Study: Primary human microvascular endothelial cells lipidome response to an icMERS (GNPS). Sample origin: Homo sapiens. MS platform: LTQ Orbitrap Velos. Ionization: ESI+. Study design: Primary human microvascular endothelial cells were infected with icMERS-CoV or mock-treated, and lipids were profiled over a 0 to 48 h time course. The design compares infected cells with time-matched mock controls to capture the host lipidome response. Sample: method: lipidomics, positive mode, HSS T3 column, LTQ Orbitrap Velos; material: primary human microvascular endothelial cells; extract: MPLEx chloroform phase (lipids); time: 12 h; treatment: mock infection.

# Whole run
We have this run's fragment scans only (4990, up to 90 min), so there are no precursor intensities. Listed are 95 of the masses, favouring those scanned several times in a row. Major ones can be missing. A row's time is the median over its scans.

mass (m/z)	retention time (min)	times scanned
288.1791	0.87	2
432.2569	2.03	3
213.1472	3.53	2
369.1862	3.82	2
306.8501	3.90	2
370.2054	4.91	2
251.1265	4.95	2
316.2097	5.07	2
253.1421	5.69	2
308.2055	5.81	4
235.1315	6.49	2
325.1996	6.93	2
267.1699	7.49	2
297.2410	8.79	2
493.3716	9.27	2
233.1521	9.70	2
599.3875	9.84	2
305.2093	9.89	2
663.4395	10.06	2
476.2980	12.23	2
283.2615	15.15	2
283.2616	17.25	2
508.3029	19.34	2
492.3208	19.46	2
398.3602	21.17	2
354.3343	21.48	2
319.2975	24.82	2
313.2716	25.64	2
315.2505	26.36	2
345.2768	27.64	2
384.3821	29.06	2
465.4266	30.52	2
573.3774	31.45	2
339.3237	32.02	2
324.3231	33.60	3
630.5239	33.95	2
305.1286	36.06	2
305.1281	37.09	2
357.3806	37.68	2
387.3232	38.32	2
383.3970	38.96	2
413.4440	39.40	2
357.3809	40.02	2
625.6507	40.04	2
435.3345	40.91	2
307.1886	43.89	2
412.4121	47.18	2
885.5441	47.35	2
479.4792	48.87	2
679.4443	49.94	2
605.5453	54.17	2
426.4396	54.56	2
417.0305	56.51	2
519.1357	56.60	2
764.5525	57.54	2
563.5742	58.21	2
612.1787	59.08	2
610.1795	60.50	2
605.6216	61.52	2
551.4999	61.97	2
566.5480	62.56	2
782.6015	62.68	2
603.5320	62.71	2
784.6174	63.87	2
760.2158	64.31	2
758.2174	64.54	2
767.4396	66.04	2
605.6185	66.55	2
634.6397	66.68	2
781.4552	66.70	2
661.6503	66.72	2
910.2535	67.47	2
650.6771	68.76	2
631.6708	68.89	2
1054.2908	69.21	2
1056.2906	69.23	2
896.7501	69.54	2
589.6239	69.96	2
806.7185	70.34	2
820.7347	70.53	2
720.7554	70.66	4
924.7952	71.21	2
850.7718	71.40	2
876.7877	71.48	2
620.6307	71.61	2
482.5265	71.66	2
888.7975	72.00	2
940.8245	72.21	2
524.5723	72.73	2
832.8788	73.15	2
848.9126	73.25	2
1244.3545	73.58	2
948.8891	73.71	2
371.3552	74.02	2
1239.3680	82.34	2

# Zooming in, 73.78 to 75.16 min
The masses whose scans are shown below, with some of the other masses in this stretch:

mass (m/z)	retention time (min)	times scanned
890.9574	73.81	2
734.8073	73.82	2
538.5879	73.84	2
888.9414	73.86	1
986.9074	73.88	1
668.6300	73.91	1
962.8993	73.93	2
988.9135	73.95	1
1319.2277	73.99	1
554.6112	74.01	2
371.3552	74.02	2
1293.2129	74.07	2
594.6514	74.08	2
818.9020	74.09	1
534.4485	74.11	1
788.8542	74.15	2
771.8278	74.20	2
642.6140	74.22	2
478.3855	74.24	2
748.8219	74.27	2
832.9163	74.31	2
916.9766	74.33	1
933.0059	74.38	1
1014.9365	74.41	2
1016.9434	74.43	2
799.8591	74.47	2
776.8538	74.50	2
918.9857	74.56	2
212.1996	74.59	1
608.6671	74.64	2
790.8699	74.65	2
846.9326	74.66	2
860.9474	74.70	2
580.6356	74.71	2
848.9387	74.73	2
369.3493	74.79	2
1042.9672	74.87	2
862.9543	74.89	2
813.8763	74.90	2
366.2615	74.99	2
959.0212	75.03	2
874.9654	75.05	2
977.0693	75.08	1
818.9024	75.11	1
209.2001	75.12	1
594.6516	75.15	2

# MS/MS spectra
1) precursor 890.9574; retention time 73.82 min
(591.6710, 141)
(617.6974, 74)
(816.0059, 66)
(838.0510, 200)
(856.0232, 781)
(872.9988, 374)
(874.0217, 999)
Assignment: Best ion formula, uncertain: C60H124NO2+. A better scan would help confirm this. Much of the strong signal is not assigned to this ion.

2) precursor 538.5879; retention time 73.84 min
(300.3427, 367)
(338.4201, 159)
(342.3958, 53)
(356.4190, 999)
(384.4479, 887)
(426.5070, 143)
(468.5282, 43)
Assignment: Ion formula C36H76NO+; adduct and structure open. A better scan would help confirm this. Much of the strong signal is not assigned to this ion.

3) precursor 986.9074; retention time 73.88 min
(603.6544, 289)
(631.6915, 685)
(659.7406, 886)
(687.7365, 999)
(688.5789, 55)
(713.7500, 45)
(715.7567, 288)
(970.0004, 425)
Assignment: Best ion formula, uncertain: C63H120NO6+.
Annotated peaks: 713.7500: C50H97O+; 687.7365: C48H95O+; 659.7406: C47H95+

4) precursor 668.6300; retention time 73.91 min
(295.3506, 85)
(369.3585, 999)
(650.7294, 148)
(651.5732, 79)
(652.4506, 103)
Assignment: Best ion formula, uncertain: C45H82NO2+. Confidence 0.89. Likely class: Steroids and steroid derivatives.

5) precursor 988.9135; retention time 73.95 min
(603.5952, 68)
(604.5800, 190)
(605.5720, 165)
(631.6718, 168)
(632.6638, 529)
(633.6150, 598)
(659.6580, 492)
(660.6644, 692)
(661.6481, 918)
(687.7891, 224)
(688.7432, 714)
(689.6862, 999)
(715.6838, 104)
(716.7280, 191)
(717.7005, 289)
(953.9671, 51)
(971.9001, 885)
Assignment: Best ion formula, uncertain: C63H120NO6+. What was isolated is the M+2 isotope of that ion.

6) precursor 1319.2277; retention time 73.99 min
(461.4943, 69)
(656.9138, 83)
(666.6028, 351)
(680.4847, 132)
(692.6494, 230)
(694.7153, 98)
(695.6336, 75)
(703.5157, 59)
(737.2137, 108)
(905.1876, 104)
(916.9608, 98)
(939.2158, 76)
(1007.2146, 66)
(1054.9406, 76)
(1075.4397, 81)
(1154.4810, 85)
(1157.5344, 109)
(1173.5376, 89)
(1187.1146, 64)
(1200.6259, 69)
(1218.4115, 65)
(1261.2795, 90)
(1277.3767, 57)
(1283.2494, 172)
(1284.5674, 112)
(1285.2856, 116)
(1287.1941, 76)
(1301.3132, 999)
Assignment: Best ion formula, uncertain: C90H160NO4+. This ion alone may not settle the call. Much of the strong signal is not assigned to this ion.

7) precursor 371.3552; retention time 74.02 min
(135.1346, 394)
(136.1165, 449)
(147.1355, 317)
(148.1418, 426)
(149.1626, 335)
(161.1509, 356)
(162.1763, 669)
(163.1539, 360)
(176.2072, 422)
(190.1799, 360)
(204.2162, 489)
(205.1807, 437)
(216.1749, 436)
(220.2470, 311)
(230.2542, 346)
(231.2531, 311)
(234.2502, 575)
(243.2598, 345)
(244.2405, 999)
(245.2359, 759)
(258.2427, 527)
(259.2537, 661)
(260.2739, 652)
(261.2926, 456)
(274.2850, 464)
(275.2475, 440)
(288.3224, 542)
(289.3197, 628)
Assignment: Small ions: 163.1539 C6H19N4O+.

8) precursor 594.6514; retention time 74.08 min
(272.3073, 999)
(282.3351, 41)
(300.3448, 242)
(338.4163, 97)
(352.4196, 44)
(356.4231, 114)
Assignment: Ion formula C40H84NO+; adduct and structure open. A better scan would help confirm this. Much of the strong signal is not assigned to this ion.

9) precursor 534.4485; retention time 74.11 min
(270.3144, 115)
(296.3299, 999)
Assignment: Best ion formula, uncertain: C33H60NO4+. Confidence 0.87.
Annotated peaks: 296.3299: C20H42N+; 270.3144: C18H40N+

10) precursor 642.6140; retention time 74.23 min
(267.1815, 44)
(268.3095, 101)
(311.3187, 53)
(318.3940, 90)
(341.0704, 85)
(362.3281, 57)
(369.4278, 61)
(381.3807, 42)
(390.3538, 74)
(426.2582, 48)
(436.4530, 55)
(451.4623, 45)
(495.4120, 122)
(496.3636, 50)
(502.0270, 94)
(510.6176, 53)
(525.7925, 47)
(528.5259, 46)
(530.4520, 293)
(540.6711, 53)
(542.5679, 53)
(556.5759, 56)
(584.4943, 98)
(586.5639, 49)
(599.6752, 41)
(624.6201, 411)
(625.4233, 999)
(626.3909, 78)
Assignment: Best ion formula, uncertain: C43H80NO2+. A better scan would help confirm this.

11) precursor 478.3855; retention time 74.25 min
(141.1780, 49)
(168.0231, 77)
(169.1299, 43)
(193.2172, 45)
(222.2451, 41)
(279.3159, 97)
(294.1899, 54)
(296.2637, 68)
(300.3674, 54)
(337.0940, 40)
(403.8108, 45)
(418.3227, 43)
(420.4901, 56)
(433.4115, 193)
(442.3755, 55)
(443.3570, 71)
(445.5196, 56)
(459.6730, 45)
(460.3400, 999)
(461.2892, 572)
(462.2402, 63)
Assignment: Best ion formula, uncertain: C29H52NO4+. A better scan would help confirm this.

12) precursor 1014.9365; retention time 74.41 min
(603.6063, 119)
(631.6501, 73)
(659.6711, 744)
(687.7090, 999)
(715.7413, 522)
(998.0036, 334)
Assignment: Best ion formula, uncertain: C65H124NO6+.

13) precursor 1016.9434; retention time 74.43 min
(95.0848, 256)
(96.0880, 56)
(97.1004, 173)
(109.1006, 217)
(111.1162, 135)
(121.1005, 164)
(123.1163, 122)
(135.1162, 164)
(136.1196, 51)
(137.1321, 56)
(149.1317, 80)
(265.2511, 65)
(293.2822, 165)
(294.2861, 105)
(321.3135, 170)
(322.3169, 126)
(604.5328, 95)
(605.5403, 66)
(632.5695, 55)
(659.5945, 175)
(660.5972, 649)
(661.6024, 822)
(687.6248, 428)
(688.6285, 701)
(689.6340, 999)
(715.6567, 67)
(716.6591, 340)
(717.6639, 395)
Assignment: Best ion formula, uncertain: C65H124NO6+. What was isolated is the M+2 isotope of that ion.

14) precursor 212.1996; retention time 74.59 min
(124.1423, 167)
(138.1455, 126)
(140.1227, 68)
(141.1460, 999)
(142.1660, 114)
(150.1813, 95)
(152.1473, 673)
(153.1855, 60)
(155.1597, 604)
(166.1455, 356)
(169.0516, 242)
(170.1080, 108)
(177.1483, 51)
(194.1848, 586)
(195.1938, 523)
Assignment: Best ion formula, uncertain: C13H26NO+. Much of the strong signal is not assigned to this ion.

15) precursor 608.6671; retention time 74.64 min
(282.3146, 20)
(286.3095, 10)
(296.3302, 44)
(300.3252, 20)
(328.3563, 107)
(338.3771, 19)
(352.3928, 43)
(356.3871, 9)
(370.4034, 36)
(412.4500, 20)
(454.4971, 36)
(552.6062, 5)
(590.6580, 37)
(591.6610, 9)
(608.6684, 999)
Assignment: Ion C41H86NO+, likely [M+H]+ of C41H85NO; structure open. Confidence 0.74. Likely class: Organonitrogen compounds.
Annotated peaks: 608.6684: C41H86NO+ (precursor); 590.6580: C41H84N+; 552.6062: C37H78NO+; 454.4971: C30H64NO+; 412.4500: C27H58NO+; 370.4034: C24H52NO+; 356.3871: C23H50NO+; 352.3928: C24H50N+; 338.3771: C23H48N+; 328.3563: C21H46NO+; 300.3252: C19H42NO+; 296.3302: C20H42N+; 286.3095: C18H40NO+; 282.3146: C19H40N+

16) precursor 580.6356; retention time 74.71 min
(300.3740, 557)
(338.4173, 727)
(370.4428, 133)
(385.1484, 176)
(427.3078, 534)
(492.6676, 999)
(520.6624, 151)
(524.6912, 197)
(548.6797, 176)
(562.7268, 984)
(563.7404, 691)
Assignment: Ion formula C39H82NO+; adduct and structure open. A better scan would help confirm this.

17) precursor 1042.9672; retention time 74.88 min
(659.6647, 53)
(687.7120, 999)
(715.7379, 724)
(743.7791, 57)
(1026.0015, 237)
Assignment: Best ion formula, uncertain: C67H128NO6+.

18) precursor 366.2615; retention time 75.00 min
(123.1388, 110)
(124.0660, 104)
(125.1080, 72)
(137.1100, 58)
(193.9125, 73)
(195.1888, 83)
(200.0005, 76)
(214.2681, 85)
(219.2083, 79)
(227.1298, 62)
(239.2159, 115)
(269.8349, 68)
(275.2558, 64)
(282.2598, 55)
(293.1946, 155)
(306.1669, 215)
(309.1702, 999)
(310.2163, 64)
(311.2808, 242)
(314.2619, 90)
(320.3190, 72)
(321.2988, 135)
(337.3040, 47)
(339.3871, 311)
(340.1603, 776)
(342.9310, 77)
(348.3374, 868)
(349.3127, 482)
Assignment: Best ion formula, uncertain: C21H36NO4+.

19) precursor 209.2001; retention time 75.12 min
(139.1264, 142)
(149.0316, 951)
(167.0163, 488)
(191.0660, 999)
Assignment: Ion formula C13H25N2+; adduct and structure open. A better scan would help confirm this. Much of the strong signal is not assigned to this ion.

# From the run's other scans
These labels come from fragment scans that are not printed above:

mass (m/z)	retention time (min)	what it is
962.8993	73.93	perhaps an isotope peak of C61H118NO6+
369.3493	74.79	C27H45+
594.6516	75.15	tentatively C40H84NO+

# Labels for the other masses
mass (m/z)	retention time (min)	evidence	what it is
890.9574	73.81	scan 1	tentatively C60H124NO2+ (the spectrum may be mixed)
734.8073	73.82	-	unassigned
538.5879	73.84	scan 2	probably C36H76NO+ (the spectrum may be mixed)
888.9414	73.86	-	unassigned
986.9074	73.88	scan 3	tentatively C63H120NO6+
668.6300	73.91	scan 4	tentatively C45H82NO2+
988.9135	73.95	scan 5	perhaps an isotope peak of C63H120NO6+
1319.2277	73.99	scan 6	tentatively C90H160NO4+ (the spectrum may be mixed)
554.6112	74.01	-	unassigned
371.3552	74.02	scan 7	unassigned
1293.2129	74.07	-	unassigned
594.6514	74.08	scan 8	probably C40H84NO+ (the spectrum may be mixed)
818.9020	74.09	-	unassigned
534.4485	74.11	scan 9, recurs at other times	tentatively C33H60NO4+ (perhaps background, or a peak's tail)
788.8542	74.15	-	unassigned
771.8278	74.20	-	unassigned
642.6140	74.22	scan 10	tentatively C43H80NO2+
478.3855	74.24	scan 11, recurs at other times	tentatively C29H52NO4+ (perhaps background, or a peak's tail)
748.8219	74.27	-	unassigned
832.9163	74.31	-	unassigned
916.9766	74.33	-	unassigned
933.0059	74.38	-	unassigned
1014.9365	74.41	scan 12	tentatively C65H124NO6+
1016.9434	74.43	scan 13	perhaps an isotope peak of C65H124NO6+
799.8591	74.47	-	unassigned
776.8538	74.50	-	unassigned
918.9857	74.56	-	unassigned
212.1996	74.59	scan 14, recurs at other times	tentatively C13H26NO+ (the spectrum may be mixed) (perhaps background, or a peak's tail)
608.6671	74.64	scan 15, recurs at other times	probably C41H85NO [M+H]+ (perhaps background, or a peak's tail)
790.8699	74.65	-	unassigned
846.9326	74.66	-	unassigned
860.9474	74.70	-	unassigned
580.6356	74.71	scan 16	probably C39H82NO+
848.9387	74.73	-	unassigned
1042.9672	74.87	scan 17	tentatively C67H128NO6+
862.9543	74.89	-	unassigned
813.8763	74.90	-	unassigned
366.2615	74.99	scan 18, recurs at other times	tentatively C21H36NO4+ (perhaps background, or a peak's tail)
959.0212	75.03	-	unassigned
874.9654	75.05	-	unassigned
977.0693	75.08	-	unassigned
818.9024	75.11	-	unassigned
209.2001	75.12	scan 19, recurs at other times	probably C13H25N2+ (the spectrum may be mixed) (perhaps background, or a peak's tail)